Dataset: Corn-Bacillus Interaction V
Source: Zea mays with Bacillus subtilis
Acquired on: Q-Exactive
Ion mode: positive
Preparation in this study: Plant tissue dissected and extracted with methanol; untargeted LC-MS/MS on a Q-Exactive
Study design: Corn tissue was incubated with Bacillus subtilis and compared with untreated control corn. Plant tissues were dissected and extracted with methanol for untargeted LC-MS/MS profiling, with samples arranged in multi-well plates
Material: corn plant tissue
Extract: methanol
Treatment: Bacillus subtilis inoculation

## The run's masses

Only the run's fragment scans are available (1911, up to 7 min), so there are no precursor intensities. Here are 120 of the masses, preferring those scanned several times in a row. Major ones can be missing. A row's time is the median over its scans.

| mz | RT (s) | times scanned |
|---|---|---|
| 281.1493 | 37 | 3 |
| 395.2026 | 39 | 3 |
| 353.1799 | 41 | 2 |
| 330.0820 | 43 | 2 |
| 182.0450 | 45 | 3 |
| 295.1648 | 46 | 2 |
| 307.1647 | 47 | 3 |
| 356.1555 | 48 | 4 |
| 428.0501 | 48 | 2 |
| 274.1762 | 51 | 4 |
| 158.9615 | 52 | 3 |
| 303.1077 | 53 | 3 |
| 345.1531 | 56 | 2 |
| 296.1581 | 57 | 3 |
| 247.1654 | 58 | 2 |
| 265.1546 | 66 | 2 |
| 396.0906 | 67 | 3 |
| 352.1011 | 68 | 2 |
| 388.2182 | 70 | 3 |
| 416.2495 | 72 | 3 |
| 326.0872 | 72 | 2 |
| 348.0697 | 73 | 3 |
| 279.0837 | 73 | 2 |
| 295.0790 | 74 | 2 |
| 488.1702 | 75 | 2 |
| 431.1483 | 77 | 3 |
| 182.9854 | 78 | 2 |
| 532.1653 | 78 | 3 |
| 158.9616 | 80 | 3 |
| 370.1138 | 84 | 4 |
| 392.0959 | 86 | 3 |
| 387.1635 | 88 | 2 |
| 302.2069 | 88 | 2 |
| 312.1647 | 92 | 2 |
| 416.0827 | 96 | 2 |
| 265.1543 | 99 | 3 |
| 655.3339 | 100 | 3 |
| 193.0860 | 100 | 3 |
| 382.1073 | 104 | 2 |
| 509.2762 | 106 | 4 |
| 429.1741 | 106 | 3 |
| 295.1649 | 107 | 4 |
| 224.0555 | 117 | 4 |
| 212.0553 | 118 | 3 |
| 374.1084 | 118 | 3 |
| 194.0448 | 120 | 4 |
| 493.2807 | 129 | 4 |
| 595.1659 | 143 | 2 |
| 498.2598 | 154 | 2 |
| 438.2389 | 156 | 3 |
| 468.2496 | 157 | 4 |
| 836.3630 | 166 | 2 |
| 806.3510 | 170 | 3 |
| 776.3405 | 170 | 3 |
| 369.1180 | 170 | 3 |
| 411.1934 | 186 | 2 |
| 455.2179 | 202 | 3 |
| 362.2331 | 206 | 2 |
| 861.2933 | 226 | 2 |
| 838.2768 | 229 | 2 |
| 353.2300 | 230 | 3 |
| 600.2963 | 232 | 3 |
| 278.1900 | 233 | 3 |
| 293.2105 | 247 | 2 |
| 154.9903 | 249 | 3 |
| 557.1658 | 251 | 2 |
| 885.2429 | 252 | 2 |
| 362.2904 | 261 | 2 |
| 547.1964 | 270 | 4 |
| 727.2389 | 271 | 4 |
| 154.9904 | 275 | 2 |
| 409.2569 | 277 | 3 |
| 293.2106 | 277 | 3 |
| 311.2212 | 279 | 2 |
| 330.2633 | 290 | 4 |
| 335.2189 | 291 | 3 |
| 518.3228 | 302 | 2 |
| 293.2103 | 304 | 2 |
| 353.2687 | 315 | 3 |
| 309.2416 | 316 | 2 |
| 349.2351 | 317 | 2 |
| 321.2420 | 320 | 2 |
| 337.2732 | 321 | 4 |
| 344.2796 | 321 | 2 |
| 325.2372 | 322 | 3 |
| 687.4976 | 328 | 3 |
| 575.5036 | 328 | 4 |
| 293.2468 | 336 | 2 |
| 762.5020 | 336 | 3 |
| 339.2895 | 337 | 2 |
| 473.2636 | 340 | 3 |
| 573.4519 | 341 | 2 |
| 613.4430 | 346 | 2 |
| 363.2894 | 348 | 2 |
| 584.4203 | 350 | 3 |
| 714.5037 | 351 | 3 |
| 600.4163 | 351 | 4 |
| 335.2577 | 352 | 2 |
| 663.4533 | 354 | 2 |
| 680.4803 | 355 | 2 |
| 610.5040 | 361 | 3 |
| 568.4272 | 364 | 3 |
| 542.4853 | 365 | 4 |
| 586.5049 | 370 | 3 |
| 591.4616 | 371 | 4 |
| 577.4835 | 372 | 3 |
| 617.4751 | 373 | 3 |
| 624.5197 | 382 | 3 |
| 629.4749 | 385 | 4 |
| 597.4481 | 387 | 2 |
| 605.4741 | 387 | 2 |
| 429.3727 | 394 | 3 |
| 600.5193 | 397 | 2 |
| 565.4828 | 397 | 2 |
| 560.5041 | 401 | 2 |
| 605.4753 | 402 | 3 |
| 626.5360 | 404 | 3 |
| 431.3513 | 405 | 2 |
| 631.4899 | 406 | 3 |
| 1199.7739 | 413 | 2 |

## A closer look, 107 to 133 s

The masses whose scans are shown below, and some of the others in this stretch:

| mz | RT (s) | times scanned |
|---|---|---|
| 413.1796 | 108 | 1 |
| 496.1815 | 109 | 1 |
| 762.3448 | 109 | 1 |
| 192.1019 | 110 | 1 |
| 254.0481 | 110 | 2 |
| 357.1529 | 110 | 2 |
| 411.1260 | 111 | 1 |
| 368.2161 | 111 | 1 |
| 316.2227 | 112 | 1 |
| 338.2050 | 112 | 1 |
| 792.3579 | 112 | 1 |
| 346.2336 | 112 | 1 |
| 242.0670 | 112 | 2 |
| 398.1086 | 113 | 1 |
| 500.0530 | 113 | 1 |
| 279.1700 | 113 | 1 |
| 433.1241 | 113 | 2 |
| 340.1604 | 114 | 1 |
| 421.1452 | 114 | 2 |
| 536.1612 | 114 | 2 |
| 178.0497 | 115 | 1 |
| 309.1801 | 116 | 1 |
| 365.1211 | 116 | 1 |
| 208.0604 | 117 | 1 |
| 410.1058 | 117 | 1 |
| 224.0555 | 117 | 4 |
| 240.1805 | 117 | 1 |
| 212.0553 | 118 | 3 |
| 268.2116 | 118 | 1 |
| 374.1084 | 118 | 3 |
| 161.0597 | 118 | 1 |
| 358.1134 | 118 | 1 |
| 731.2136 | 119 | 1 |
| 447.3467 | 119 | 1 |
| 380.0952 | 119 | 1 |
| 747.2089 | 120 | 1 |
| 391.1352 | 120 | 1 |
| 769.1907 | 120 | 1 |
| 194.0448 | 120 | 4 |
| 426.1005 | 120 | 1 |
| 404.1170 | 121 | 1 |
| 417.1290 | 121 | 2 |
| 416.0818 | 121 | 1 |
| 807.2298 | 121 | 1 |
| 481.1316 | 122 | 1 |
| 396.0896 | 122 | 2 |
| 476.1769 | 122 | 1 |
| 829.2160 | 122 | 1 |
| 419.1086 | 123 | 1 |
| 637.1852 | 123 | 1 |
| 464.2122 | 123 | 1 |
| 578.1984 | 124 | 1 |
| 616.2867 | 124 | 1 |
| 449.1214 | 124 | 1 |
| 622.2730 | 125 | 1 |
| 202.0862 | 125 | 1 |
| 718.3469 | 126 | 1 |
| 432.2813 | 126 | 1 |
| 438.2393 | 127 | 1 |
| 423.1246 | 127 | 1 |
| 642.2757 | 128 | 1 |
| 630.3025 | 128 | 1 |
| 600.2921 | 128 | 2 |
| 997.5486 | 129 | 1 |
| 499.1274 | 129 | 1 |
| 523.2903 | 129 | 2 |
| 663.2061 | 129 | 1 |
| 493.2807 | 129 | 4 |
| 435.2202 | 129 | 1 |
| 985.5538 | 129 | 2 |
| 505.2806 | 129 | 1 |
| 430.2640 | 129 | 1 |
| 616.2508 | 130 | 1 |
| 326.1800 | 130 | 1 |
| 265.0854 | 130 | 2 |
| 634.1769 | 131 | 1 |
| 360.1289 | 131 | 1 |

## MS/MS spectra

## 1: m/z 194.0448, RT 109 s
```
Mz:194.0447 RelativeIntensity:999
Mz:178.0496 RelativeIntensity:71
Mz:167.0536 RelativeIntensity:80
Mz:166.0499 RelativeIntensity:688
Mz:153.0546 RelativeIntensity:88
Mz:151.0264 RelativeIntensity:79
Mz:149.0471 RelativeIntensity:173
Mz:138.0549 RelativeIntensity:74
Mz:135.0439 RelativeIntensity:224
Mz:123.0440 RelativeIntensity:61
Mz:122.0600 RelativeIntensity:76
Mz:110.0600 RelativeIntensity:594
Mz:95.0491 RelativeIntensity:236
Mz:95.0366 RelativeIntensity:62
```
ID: Composition C9H8NO4+; not identified further. Possibly formed in the source.
Annotated peaks:
- 95.0491 C6H7O+ (C3HNO3 lost)
- 110.0600 C6H8NO+ (C3O3 lost)
- 122.0600 C7H8NO+ (C2O3 lost)
- 123.0440 C7H7O2+ (C2HNO2 lost)
- 135.0439 C8H7O2+ (CHNO2 lost)
- 138.0549 C7H8NO2+ (C2O2 lost)
- 149.0471 C8H7NO2+•
- 151.0264 C7H5NO3+•
- 166.0499 C8H8NO3+ (CO lost)
- 194.0447 C9H8NO4+ precursor

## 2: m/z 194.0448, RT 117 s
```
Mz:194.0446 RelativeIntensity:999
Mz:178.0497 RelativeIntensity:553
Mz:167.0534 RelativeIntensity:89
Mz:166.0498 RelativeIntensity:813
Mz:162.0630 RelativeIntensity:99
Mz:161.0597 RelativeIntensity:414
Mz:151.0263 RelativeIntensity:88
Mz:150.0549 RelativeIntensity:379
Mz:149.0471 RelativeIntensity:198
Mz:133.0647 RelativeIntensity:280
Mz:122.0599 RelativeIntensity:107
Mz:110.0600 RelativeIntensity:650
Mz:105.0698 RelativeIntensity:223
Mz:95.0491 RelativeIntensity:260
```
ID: Composition C9H8NO4+; not identified further. Possibly formed in the source.
Annotated peaks:
- 95.0491 C6H7O+ (C3HNO3 lost)
- 110.0600 C6H8NO+ (C3O3 lost)
- 122.0599 C7H8NO+ (C2O3 lost)
- 149.0471 C8H7NO2+•
- 150.0549 C8H8NO2+ (CO2 lost)
- 151.0263 C7H5NO3+•
- 166.0498 C8H8NO3+ (CO lost)
- 194.0446 C9H8NO4+ precursor

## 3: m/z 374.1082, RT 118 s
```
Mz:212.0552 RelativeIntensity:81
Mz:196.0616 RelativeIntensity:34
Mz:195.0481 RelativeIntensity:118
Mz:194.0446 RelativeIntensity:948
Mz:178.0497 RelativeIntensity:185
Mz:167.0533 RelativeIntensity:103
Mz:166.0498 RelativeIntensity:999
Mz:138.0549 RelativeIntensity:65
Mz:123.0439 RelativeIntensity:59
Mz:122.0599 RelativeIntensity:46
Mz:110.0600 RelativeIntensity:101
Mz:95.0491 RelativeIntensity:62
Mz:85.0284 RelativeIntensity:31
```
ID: Level 3: C15H19NO10 | [M+H]+ | DIMBOA + O-Hex or isomer | COc1ccc2c(c1)OC(OC1OC(CO)C(O)C(O)C1O)C(=O)N2O.
Annotated peaks:
- 85.0284 C4H5O2+
- 95.0491 C6H7O+
- 110.0600 C6H8NO+
- 122.0599 C7H8NO+
- 138.0549 C7H8NO2+
- 166.0498 C8H8NO3+
- 178.0497 C9H8NO3+
- 194.0446 C9H8NO4+
- 196.0616 C9H10NO4+
- 212.0552 C9H10NO5+

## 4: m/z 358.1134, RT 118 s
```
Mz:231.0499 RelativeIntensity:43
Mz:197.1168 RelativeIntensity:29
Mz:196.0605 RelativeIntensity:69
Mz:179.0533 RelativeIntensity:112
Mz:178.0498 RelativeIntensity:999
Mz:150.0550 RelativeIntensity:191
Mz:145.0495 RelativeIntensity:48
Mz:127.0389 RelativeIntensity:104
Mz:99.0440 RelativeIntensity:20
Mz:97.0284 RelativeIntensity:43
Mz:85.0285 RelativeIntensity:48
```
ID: [M+H]+ of C15H19NO9; probably HMBOA + O-Hex, COc1ccc2c(c1)OC(OC1OC(CO)C(O)C(O)C1O)C(=O)N2 or a near isomer.
Annotated peaks:
- 85.0285 C4H5O2+
- 97.0284 C5H5O2+
- 127.0389 C6H7O3+
- 145.0495 C6H9O4+
- 150.0550 C8H8NO2+
- 178.0498 C9H8NO3+
- 196.0605 C9H10NO4+
- 231.0499 C9H11O7+

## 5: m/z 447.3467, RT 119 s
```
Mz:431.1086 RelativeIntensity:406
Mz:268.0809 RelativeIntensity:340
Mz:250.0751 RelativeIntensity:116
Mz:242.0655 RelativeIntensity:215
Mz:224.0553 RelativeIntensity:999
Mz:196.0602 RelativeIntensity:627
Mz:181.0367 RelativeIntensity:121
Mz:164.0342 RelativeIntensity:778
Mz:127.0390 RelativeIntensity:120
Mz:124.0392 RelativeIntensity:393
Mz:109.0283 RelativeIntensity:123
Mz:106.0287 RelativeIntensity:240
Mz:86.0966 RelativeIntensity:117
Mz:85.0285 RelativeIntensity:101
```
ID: Fragments with one fitting formula: 86.0966 C5H12N+, 85.0285 C4H5O2+.

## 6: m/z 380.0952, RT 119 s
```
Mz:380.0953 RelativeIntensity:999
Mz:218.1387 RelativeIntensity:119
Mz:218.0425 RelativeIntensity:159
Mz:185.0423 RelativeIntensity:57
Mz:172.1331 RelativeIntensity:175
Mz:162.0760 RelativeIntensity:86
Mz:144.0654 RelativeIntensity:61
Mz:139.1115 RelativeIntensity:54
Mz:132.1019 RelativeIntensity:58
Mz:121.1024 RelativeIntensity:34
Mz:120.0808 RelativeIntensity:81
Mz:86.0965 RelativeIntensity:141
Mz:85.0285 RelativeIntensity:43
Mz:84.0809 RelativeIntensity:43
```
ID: Appears at about the same time as scan 4, and together they fit one molecule, C15H19NO9, as [M+H]+ there and [M+Na]+ here. So this ion is probably C15H19NNaO9+.
Annotated peaks:
- 84.0809 C5H10N+
- 85.0285 C4H5O2+
- 86.0965 C5H12N+
- 120.0808 C8H10N+
- 132.1019 C6H14NO2+
- 139.1115 C9H15O+
- 144.0654 C6H10NO3+
- 162.0760 C6H12NO4+
- 185.0423 C6H10NaO5+
- 218.0425 C9H9NNaO4+
- 380.0953 C15H19NNaO9+ precursor

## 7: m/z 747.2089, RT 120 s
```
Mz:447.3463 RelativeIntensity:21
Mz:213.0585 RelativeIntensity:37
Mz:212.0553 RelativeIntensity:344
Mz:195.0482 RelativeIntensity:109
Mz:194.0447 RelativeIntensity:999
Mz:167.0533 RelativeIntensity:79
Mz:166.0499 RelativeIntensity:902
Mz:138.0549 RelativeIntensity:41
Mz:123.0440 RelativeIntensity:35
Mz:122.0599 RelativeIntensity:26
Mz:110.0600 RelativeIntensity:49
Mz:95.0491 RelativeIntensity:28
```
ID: Comes out with scan 3, and the two masses fit one molecule, C15H19NO10, as [M+H]+ there and [2M+H]+ here. The ion is then C30H39N2O20+.
Annotated peaks:
- 110.0600 C6H8NO+
- 138.0549 C7H8NO2+
- 166.0499 C8H8NO3+
- 194.0447 C9H8NO4+
- 212.0553 C9H10NO5+

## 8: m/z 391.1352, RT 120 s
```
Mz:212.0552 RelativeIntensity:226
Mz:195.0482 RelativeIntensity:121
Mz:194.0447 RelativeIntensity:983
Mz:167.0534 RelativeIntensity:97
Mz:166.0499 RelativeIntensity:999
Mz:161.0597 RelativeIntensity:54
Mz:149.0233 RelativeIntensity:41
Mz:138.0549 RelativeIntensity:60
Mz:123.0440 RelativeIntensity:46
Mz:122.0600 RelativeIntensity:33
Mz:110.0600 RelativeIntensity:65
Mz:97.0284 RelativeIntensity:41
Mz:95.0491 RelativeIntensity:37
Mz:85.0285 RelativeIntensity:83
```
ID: Comes out with scan 3, and the two masses fit one molecule, C15H19NO10, as [M+H]+ there and [M+NH4]+ here. [M+NH4]+ of C15H19NO10: DIMBOA + O-Hex, COc1ccc2c(c1)OC(OC1OC(CO)C(O)C(O)C1O)C(=O)N2O, or an isomer much like it.
Annotated peaks:
- 85.0285 C4H5O2+
- 97.0284 C5H5O2+
- 110.0600 C6H8NO+
- 123.0440 C7H7O2+
- 138.0549 C7H8NO2+
- 149.0233 C8H5O3+
- 161.0597 C10H9O2+
- 166.0499 C8H8NO3+
- 194.0447 C9H8NO4+
- 212.0552 C9H10NO5+

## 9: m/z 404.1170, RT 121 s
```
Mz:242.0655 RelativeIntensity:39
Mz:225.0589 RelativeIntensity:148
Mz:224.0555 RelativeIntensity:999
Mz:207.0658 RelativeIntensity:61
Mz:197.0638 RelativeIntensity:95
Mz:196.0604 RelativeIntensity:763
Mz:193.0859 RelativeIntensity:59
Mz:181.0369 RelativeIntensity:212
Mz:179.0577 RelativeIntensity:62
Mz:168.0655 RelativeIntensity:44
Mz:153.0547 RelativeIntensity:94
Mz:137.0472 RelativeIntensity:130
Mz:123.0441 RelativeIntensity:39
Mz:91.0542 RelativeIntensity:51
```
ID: [M+H]+ of C16H21NO11; a weak lead is COc1ccc2c(c1OC)OC(OC1OC(CO)C(O)C(O)C1O)C(=O)N2O or something close to it. Class: Organooxygen compounds.
Annotated peaks:
- 91.0542 C7H7+
- 137.0472 C7H7NO2+•
- 153.0547 C8H9O3+
- 168.0655 C8H10NO3+
- 181.0369 C8H7NO4+•
- 193.0859 C11H13O3+
- 196.0604 C9H10NO4+
- 207.0658 C11H11O4+
- 224.0555 C10H10NO5+

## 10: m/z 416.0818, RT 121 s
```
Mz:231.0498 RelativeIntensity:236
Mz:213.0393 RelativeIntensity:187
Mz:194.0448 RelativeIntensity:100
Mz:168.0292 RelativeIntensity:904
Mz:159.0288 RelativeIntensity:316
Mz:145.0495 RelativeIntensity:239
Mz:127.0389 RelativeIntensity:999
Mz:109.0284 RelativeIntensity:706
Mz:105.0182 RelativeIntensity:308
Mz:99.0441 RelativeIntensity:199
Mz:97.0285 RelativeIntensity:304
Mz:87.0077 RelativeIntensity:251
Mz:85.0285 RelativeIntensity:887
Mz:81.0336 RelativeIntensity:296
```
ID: C16H18NO12+; most likely C16H17NO12 as [M+H]+. No structure assigned.
Annotated peaks:
- 81.0336 C5H5O+
- 85.0285 C4H5O2+
- 87.0077 C3H3O3+
- 97.0285 C5H5O2+
- 99.0441 C5H7O2+
- 105.0182 C3H5O4+
- 109.0284 C6H5O2+
- 127.0389 C6H7O3+
- 145.0495 C6H9O4+
- 159.0288 C6H7O5+
- 168.0292 C7H6NO4+
- 194.0448 C9H8NO4+
- 213.0393 C9H9O6+
- 231.0498 C9H11O7+

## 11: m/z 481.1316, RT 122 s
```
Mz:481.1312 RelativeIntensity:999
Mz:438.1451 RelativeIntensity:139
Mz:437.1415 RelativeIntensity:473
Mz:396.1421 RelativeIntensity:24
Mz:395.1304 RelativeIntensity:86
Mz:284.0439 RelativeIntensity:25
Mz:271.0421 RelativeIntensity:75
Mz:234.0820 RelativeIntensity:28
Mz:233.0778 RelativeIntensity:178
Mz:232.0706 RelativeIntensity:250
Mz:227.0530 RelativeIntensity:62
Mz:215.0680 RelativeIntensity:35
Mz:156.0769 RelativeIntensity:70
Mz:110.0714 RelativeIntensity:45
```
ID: C20H26NaO12+; most likely C20H26O12 as [M+Na]+. No structure assigned. Class: Organooxygen compounds.
Ranked candidates for C20H26O12 [M+Na]+:
- COc1cc(C=CCO)cc(OC)c1OC1OC(COC(=O)CC(=O)O)C(O)C(O)C1O (in silico) (0.19)
- something else (0.81)
Annotated peaks:
- 215.0680 C11H12NaO3+
- 227.0530 C8H12NaO6+
- 232.0706 C11H13NaO4+•
- 233.0778 C11H14NaO4+
- 271.0421 C9H12NaO8+
- 395.1304 C17H24NaO9+ (C3H2O3 lost)
- 437.1415 C19H26NaO10+ (CO2 lost)
- 481.1312 C20H26NaO12+ precursor

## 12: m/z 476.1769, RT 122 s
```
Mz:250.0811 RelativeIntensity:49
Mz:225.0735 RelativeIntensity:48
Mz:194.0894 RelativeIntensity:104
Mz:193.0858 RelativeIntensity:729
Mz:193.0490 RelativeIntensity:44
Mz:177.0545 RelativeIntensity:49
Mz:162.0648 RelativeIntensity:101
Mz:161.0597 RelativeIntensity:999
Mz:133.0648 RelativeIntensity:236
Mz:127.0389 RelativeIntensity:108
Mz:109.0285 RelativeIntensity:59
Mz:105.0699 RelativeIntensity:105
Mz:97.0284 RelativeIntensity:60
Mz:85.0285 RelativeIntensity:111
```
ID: Appears at about the same time as scan 11, and the two masses fit one molecule, C20H26O12, as [M+Na]+ there and [M+NH4]+ here. So this ion is probably C20H30NO12+.
Ranked candidates for C20H26O12 [M+NH4]+:
- COc1cc(C=CCO)cc(OC)c1OC1OC(COC(=O)CC(=O)O)C(O)C(O)C1O (in silico) (0.20)
- something else (0.80)
Annotated peaks:
- 85.0285 C4H5O2+
- 97.0284 C5H5O2+
- 105.0699 C8H9+
- 109.0285 C6H5O2+
- 127.0389 C6H7O3+
- 133.0648 C9H9O+
- 161.0597 C10H9O2+
- 177.0545 C10H9O3+
- 193.0490 C10H9O4+
- 193.0858 C11H13O3+

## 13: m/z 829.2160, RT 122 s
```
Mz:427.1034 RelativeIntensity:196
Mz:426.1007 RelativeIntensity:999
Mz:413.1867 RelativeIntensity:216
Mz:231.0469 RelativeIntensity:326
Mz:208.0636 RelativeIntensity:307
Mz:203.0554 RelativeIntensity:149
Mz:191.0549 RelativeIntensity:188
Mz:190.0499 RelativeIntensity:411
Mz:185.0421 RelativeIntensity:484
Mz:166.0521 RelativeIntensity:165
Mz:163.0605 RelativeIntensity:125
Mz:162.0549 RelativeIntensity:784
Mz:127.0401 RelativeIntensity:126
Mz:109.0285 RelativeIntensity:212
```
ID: Tentative composition C32H42N2NaO22+. Another ion of the same compound would help confirm this.
Annotated peaks:
- 109.0285 C6H5O2+
- 127.0401 C6H7O3+
- 162.0549 C9H8NO2+
- 166.0521 C11H6N2+•
- 185.0421 C6H10NaO5+
- 190.0499 C10H8NO3+
- 203.0554 C8H11O6+
- 208.0636 C13H8N2O+•

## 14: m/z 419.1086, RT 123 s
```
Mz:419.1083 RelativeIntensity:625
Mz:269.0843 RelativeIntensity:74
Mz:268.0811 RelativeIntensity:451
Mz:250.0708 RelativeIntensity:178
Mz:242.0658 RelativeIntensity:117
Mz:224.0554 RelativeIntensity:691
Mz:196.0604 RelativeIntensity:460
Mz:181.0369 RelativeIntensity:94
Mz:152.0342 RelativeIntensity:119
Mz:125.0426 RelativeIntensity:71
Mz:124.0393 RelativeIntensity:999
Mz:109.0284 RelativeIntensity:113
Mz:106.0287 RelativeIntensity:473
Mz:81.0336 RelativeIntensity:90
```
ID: Formula candidates: C20H23N2O4S2+ 0.19.

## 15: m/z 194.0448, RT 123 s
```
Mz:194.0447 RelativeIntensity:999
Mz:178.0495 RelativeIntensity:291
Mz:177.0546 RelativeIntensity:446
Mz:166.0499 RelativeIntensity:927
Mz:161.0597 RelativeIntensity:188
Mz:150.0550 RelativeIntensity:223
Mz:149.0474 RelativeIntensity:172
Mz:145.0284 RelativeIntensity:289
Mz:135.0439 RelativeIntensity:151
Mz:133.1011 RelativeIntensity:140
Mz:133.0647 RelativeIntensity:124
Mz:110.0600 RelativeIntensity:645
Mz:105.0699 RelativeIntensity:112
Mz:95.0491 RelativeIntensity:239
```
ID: Composition C9H8NO4+; not identified further.
Annotated peaks:
- 95.0491 C6H7O+ (C3HNO3 lost)
- 110.0600 C6H8NO+ (C3O3 lost)
- 135.0439 C8H7O2+ (CHNO2 lost)
- 149.0474 C8H7NO2+•
- 150.0550 C8H8NO2+ (CO2 lost)
- 166.0499 C8H8NO3+ (CO lost)
- 194.0447 C9H8NO4+ precursor

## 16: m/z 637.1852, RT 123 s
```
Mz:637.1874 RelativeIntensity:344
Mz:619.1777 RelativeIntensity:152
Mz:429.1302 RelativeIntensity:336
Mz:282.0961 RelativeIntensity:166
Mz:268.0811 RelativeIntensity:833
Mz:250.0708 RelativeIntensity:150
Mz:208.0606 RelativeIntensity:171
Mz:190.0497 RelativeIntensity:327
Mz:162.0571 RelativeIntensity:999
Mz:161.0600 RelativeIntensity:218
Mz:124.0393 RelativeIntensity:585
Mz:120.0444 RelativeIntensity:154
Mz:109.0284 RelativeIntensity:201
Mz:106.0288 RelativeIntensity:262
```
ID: Losses from the precursor: H2O to 619.1777.

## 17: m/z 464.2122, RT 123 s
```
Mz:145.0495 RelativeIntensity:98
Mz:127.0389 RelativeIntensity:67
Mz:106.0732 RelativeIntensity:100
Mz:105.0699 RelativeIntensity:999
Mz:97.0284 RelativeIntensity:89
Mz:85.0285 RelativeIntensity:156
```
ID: C20H34NO11+; most likely C20H30O11 as [M+NH4]+. No structure assigned. Class: Organooxygen compounds.
Ranked candidates for C20H30O11 [M+NH4]+:
- CC(OC1OC(COC2OC(CO)C(O)C(O)C2O)C(O)C(O)C1O)c1ccccc1 (0.10)
- something else (0.90)
Annotated peaks:
- 85.0285 C4H5O2+
- 97.0284 C5H5O2+
- 105.0699 C8H9+
- 127.0389 C6H7O3+
- 145.0495 C6H9O4+

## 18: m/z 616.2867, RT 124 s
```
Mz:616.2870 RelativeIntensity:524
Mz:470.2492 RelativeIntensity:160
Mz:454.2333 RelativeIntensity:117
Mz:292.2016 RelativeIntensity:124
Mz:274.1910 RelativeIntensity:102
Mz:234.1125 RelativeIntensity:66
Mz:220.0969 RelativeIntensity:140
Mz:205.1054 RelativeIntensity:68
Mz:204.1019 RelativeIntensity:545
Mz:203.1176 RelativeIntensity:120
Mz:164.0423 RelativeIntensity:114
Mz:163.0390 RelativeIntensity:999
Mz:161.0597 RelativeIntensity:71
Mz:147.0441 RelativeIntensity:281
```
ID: C31H42N3O10+; most likely C31H41N3O10 as [M+H]+. No structure assigned.
Annotated peaks:
- 147.0441 C9H7O2+
- 161.0597 C10H9O2+
- 163.0390 C9H7O3+
- 203.1176 C12H15N2O+
- 204.1019 C12H14NO2+
- 220.0969 C12H14NO3+
- 234.1125 C13H16NO3+
- 274.1910 C16H24N3O+
- 292.2016 C16H26N3O2+
- 454.2333 C25H32N3O5+
- 470.2492 C22H36N3O8+
- 616.2870 C31H42N3O10+ precursor

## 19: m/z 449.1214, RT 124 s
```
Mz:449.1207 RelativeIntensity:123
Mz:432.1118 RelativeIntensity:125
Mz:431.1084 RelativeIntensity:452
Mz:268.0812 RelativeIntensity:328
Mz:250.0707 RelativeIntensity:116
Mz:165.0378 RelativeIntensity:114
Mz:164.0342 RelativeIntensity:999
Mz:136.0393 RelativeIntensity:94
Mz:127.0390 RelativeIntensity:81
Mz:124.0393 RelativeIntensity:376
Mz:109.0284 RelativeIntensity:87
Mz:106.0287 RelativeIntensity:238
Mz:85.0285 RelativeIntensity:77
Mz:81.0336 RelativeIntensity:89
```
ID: Fragments with one fitting formula: 85.0285 C4H5O2+. Formula candidates: C20H21N2O10+ 0.21.

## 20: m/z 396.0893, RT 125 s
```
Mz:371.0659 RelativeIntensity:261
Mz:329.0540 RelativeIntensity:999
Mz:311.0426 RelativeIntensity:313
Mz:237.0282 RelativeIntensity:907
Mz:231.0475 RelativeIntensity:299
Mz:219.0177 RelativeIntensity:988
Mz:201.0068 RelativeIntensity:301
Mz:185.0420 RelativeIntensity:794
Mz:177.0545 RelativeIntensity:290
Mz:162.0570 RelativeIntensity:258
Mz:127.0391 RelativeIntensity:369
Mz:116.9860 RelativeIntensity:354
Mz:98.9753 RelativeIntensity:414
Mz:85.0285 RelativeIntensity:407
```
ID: Appears at about the same time as scan 8, and the two masses fit one molecule, C15H19NO10, as [M+NH4]+ there and [M+Na]+ here. That would make the ion C15H19NNaO10+.

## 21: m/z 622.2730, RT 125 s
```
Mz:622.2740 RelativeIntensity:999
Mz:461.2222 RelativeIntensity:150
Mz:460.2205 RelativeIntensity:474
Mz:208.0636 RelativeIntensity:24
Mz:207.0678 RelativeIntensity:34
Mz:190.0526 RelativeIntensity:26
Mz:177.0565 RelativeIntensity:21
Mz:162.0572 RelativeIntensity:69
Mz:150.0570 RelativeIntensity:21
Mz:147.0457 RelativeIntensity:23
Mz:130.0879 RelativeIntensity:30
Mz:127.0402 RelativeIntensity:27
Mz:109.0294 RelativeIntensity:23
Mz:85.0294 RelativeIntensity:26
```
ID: C31H41N3NaO9+; most likely C31H41N3O9 as [M+Na]+. No structure assigned.
Ranked candidates for C31H41N3O9 [M+Na]+:
- O=C1CC(c2ccc(OC3OC(CO)C(O)C(O)C3O)cc2)NCCCCN(C(=O)C=Cc2ccc(O)cc2)CCCN1 (in silico) (0.09)
- NCCCNCCCC(C(=O)C=Cc1ccc(O)cc1)N(C(=O)C=Cc1ccc(O)cc1)C1OC(CO)C(O)C(O)C1O (0.09)
- O=C(C=Cc1ccc(O)cc1)NCCCCNCCCNC(=O)C=Cc1ccc(OC2OC(CO)C(O)C(O)C2O)cc1 (in silico) (0.03)
- O=C(C=Cc1ccc(OC2OC(CO)C(O)C(O)C2O)cc1)NCCCCNCCCNC(=O)C=Cc1ccc(O)cc1 (in silico) (0.03)
- something else (0.76)
Annotated peaks:
- 85.0294 C4H5O2+
- 109.0294 C6H5O2+
- 460.2205 C25H31N3NaO4+
- 622.2740 C31H41N3NaO9+ precursor

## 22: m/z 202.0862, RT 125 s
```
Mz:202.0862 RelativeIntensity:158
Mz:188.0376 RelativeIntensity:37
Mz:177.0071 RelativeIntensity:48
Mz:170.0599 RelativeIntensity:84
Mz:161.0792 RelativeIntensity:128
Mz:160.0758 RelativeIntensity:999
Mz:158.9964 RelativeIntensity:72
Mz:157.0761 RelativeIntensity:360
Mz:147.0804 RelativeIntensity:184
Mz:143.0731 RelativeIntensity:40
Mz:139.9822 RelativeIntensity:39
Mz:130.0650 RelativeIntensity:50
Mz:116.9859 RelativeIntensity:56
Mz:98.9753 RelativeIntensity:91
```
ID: Tentative composition C12H12NO2+.
Ranked candidates for C12H13NO3 [M+H-H2O]+:
- methyl 3-hydroxy-3-(1H-indol-3-yl)propanoate, COC(=O)CC(O)c1c[nH]c2ccccc12 (0.16)
- something else (0.84)
Annotated peaks:
- 130.0650 C9H8N+ (C3H4O2 lost)
- 147.0804 C10H11O+ (C2HNO lost)
- 160.0758 C10H10NO+ (C2H2O lost)
- 170.0599 C11H8NO+ (CH4O lost)
- 202.0862 C12H12NO2+ precursor

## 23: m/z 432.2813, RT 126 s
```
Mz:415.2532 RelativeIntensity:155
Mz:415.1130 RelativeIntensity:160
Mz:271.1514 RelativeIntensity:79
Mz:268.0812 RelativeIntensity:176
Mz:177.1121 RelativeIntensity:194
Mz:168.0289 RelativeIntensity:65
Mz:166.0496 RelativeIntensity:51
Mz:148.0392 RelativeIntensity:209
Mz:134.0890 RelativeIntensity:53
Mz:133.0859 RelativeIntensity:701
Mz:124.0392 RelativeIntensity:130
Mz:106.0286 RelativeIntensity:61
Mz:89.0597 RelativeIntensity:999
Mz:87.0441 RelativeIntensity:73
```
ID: Composition C18H42NO10+; not identified further. Class: Organooxygen compounds.
Annotated peaks:
- 87.0441 C4H7O2+
- 89.0597 C4H9O2+
- 133.0859 C6H13O3+
- 166.0496 C8H8NO3+
- 168.0289 C7H6NO4+
- 177.1121 C8H17O4+
- 415.2532 C18H39O10+ (NH3 lost)

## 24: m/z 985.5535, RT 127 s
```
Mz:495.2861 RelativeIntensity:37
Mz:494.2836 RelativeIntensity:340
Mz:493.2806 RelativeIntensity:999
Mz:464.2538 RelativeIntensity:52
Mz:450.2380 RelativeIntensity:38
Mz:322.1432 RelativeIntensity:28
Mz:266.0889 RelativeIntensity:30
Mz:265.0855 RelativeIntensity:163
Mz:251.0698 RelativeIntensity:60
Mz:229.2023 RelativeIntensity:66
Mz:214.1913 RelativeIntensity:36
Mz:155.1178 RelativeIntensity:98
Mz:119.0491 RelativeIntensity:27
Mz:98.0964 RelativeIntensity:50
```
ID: Tentative composition C56H73N8O8+.
Annotated peaks:
- 98.0964 C6H12N+
- 155.1178 C8H15N2O+
- 229.2023 C11H25N4O+
- 251.0698 C16H11O3+

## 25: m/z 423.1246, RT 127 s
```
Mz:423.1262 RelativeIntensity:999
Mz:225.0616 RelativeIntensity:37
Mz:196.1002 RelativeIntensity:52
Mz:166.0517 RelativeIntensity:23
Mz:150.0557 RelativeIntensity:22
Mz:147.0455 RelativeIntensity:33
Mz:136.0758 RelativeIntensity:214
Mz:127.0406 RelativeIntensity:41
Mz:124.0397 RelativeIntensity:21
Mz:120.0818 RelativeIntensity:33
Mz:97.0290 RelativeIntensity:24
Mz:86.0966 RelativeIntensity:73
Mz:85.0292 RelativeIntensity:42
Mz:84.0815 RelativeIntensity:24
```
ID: Fragments with one fitting formula: 120.0818 C8H10N+, 97.0290 C5H5O2+, 86.0966 C5H12N+, 85.0292 C4H5O2+, 84.0815 C5H10N+. Possible markers: 120.0818 (phenylalanine immonium), 86.0966 (leucine or isoleucine immonium). Formula candidates: C15H23N2O12+ 0.22.

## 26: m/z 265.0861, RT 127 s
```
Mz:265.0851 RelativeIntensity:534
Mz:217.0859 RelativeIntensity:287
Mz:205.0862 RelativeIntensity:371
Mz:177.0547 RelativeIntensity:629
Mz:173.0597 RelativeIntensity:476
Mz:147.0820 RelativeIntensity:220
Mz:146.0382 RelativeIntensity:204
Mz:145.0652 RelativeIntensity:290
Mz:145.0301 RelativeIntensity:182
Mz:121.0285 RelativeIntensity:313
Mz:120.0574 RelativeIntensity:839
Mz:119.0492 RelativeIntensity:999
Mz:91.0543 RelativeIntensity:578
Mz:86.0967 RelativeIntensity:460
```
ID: Fragments with one fitting formula: 91.0543 C7H7+, 86.0967 C5H12N+. Possible markers: 91.0543 (benzyl or tropylium), 86.0967 (leucine or isoleucine immonium).

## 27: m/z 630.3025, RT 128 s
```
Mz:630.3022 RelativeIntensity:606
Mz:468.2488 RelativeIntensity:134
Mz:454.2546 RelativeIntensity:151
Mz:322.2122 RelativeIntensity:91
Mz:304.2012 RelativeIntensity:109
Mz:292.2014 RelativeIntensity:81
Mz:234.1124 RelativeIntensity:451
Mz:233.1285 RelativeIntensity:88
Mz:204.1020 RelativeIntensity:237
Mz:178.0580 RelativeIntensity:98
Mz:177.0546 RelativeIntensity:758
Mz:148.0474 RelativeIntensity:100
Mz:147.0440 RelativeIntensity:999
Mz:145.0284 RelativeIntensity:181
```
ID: C32H44N3O10+; most likely C32H43N3O10 as [M+H]+. No structure assigned. Class: Cinnamic acids and derivatives.
Annotated peaks:
- 145.0284 C9H5O2+
- 147.0440 C9H7O2+
- 177.0546 C10H9O3+
- 204.1020 C12H14NO2+
- 233.1285 C13H17N2O2+
- 234.1124 C13H16NO3+
- 292.2014 C16H26N3O2+
- 304.2012 C17H26N3O2+
- 322.2122 C17H28N3O3+
- 454.2546 C22H36N3O7+
- 468.2488 C26H34N3O5+
- 630.3022 C32H44N3O10+ precursor

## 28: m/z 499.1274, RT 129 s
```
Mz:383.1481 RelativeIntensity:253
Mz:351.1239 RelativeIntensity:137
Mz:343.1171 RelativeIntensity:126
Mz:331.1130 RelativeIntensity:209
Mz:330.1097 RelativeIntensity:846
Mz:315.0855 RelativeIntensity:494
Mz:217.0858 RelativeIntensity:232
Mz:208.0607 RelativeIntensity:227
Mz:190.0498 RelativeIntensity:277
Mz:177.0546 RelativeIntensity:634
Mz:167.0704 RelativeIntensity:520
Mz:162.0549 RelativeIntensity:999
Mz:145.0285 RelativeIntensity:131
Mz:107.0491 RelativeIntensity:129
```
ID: No annotation.

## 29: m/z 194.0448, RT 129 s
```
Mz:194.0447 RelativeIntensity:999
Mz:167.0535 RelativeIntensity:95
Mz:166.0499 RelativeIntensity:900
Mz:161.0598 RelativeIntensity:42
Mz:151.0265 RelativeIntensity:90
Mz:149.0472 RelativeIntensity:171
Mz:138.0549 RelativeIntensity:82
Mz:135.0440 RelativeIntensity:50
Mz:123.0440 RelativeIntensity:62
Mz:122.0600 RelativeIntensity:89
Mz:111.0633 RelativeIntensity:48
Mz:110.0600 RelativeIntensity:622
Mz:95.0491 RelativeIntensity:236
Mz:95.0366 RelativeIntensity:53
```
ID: Composition C9H8NO4+; not identified further.
Annotated peaks:
- 95.0491 C6H7O+ (C3HNO3 lost)
- 110.0600 C6H8NO+ (C3O3 lost)
- 122.0600 C7H8NO+ (C2O3 lost)
- 123.0440 C7H7O2+ (C2HNO2 lost)
- 135.0440 C8H7O2+ (CHNO2 lost)
- 138.0549 C7H8NO2+ (C2O2 lost)
- 149.0472 C8H7NO2+•
- 166.0499 C8H8NO3+ (CO lost)
- 194.0447 C9H8NO4+ precursor

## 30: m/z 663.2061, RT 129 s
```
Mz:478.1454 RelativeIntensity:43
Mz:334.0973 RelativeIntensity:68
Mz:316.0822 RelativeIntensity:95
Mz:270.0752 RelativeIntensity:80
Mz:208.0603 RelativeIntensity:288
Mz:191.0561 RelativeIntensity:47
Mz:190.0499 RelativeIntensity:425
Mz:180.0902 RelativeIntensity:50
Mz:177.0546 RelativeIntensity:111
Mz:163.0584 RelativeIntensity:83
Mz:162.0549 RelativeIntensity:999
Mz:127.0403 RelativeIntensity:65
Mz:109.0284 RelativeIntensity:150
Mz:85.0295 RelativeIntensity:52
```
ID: Composition C30H40KO14+; not identified further. Another ion of the same compound would help confirm this. Much of the strong signal is not assigned to this ion.

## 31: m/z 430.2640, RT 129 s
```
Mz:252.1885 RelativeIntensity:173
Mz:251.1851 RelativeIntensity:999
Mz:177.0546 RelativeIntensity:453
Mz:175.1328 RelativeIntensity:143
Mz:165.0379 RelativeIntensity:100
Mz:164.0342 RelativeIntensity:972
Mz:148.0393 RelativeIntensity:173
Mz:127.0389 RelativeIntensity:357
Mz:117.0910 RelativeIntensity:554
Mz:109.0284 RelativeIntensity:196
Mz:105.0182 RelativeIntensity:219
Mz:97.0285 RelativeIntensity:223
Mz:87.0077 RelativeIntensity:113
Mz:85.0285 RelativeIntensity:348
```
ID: Composition C18H40NO10+; not identified further.
Annotated peaks:
- 85.0285 C4H5O2+
- 87.0077 C3H3O3+
- 97.0285 C5H5O2+
- 105.0182 C3H5O4+
- 109.0284 C6H5O2+
- 117.0910 C6H13O2+
- 127.0389 C6H7O3+
- 164.0342 C8H6NO3+
- 175.1328 C9H19O3+
- 177.0546 C10H9O3+
- 251.1851 C12H27O5+

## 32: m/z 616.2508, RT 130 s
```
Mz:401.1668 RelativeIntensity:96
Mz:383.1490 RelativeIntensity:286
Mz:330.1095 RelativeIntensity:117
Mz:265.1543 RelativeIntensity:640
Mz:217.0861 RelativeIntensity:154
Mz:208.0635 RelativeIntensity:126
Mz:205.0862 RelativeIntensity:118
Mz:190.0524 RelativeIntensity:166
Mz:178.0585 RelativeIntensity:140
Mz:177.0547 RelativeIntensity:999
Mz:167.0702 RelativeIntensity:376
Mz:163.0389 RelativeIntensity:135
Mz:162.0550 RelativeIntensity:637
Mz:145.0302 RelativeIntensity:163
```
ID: No annotation.

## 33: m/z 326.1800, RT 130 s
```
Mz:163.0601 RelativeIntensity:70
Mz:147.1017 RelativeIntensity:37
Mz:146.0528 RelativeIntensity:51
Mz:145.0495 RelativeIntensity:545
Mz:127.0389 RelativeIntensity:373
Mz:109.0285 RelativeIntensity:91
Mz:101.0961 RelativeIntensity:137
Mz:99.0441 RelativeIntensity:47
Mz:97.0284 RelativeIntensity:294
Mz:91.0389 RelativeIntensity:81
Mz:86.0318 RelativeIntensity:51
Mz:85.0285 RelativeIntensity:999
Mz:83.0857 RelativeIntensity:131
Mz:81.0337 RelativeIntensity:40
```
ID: C13H28NO8+; most likely C13H24O8 as [M+NH4]+. No structure assigned. Class: Fatty Acyls.
Annotated peaks:
- 81.0337 C5H5O+
- 83.0857 C6H11+
- 85.0285 C4H5O2+
- 91.0389 C3H7O3+
- 97.0284 C5H5O2+
- 99.0441 C5H7O2+
- 101.0961 C6H13O+
- 109.0285 C6H5O2+
- 127.0389 C6H7O3+
- 145.0495 C6H9O4+
- 163.0601 C6H11O5+

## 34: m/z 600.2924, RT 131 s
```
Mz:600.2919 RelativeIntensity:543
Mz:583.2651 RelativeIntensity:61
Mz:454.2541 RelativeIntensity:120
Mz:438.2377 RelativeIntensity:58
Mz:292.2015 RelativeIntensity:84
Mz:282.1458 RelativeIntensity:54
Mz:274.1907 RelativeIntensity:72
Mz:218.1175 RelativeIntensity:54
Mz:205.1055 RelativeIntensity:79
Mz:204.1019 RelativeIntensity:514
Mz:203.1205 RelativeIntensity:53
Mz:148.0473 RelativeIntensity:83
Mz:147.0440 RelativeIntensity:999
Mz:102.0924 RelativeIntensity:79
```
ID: Appears at about the same time as scan 21, and the two masses fit one molecule, C31H41N3O9, as [M+Na]+ there and [M+H]+ here. The ion is then C31H42N3O9+.
Annotated peaks:
- 102.0924 C5H12NO+
- 147.0440 C9H7O2+
- 204.1019 C12H14NO2+
- 218.1175 C13H16NO2+
- 274.1907 C16H24N3O+
- 282.1458 C13H20N3O4+
- 292.2015 C16H26N3O2+
- 438.2377 C25H32N3O4+
- 454.2541 C22H36N3O7+
- 583.2651 C31H39N2O9+ (NH3 lost)
- 600.2919 C31H42N3O9+ precursor

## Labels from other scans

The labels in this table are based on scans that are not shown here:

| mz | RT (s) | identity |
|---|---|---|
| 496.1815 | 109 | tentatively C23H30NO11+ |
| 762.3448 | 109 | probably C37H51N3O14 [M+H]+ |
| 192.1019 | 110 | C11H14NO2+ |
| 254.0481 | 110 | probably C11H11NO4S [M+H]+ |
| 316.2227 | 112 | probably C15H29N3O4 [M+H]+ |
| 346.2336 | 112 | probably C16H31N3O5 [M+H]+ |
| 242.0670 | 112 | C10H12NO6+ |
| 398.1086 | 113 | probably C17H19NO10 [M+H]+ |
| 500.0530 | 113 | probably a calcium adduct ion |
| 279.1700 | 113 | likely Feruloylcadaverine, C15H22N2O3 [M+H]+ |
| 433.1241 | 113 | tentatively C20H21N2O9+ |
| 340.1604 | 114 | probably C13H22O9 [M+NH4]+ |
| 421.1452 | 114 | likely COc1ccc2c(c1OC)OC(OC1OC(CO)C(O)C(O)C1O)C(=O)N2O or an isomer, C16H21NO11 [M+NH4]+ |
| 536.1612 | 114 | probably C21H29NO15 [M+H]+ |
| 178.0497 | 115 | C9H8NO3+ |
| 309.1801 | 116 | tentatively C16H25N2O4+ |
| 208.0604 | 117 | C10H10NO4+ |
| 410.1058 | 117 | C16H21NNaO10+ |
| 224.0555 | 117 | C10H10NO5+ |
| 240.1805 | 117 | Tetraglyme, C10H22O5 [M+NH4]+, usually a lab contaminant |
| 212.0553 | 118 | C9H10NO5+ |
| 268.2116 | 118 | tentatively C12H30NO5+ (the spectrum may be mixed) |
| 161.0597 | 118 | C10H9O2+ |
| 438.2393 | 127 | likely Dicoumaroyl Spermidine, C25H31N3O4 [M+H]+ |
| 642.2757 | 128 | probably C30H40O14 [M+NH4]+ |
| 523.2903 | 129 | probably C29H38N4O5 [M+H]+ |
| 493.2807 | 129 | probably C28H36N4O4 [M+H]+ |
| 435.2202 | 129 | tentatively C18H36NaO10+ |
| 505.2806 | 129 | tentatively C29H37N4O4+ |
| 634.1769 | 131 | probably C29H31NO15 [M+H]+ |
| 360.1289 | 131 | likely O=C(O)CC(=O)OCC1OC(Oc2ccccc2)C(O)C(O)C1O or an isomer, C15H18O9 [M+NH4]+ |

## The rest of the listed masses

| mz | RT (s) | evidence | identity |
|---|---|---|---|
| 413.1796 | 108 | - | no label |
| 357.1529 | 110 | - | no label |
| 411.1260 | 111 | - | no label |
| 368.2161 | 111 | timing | probably [M+Na]+ of the molecule that gives 346.2336 (C16H31N3O5) |
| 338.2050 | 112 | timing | probably [M+Na]+ of the molecule that gives 316.2227 (C15H29N3O4) |
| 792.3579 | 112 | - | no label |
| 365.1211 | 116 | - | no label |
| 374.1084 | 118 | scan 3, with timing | probably [M+H]+ of the molecule that gives 391.1352 (DIMBOA + O-Hex or an isomer) |
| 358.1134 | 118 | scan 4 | likely HMBOA + O-Hex or an isomer, C15H19NO9 [M+H]+ |
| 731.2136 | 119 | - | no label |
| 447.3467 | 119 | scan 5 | no label |
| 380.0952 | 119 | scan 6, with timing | probably [M+Na]+ of the molecule that gives 358.1134 (likely HMBOA + O-Hex or an isomer) |
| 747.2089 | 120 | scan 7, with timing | probably [2M+H]+ of the molecule that gives 391.1352 (DIMBOA + O-Hex or an isomer) |
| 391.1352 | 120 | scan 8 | DIMBOA + O-Hex or an isomer, C15H19NO10 [M+NH4]+ |
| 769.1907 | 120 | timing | probably [2M+Na]+ of the molecule that gives 391.1352 (DIMBOA + O-Hex or an isomer) |
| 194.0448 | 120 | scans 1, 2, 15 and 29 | C9H8NO4+ |
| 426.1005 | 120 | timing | probably [M+Na]+ of the molecule that gives 404.1170 (C16H21NO11) |
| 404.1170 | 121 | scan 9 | tentatively COc1ccc2c(c1OC)OC(OC1OC(CO)C(O)C(O)C1O)C(=O)N2O or an isomer, C16H21NO11 [M+H]+ |
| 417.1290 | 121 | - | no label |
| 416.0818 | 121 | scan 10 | probably C16H17NO12 [M+H]+ |
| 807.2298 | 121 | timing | probably [2M+H]+ of the molecule that gives 404.1170 (C16H21NO11) |
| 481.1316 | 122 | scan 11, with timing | probably [M+Na]+ of the molecule that gives 476.1769 (C20H26O12) |
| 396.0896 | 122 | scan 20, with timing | probably [M+Na]+ of the molecule that gives 391.1352 (DIMBOA + O-Hex or an isomer) |
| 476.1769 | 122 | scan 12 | probably C20H26O12 [M+NH4]+ |
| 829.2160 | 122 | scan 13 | tentatively C32H42N2NaO22+ |
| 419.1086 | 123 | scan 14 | no label |
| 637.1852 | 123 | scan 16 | no label |
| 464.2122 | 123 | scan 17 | probably C20H30O11 [M+NH4]+ |
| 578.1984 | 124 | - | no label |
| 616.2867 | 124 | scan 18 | probably C31H41N3O10 [M+H]+ |
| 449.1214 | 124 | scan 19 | no label |
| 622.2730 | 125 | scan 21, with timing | probably [M+Na]+ of the molecule that gives 600.2921 (C31H41N3O9) |
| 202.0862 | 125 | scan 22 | tentatively C12H12NO2+ |
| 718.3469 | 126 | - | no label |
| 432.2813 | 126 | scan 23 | C18H42NO10+ |
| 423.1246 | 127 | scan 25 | no label |
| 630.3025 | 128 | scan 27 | probably C32H43N3O10 [M+H]+ |
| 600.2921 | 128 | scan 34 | probably C31H41N3O9 [M+H]+ |
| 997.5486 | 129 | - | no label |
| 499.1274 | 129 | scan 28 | no label |
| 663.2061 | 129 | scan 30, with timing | probably [M+K]+ of the molecule that gives 642.2757 (C30H40O14) |
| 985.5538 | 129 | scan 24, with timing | probably [2M+H]+ of the molecule that gives 493.2807 (C28H36N4O4) |
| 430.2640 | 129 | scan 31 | C18H40NO10+ |
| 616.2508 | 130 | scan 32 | no label |
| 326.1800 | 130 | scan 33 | probably C13H24O8 [M+NH4]+ |
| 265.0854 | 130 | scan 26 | no label |

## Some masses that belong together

- At 112 s, 2 masses probably come from one molecule, C15H29N3O4: 316.2227 [M+H]+ and 338.2050 [M+Na]+.
- At 112 s, 2 masses probably come from one molecule, C16H31N3O5: 346.2336 [M+H]+ and 368.2161 [M+Na]+.
- At 118 s, 2 masses probably come from one molecule, likely HMBOA + O-Hex or an isomer (C15H19NO9): 358.1134 [M+H]+ and 380.0952 [M+Na]+.
- At 120 s, 5 masses probably come from one molecule, DIMBOA + O-Hex or an isomer (C15H19NO10): 391.1352 [M+NH4]+, 374.1084 [M+H]+, 396.0896 [M+Na]+, 747.2089 [2M+H]+ and 769.1907 [2M+Na]+.
- At 121 s, 3 masses probably come from one molecule, tentatively COc1ccc2c(c1OC)OC(OC1OC(CO)C(O)C(O)C1O)C(=O)N2O or an isomer (C16H21NO11): 404.1170 [M+H]+, 426.1005 [M+Na]+ and 807.2298 [2M+H]+.
- At 122 s, 2 masses probably come from one molecule, C20H26O12: 476.1769 [M+NH4]+ and 481.1316 [M+Na]+.
- At 128 s, 2 masses probably come from one molecule, C30H40O14: 642.2757 [M+NH4]+ and 663.2061 [M+K]+.
- At 128 s, 2 masses probably come from one molecule, C31H41N3O9: 600.2921 [M+H]+ and 622.2730 [M+Na]+.
- At 129 s, 2 masses probably come from one molecule, C28H36N4O4: 493.2807 [M+H]+ and 985.5538 [2M+H]+.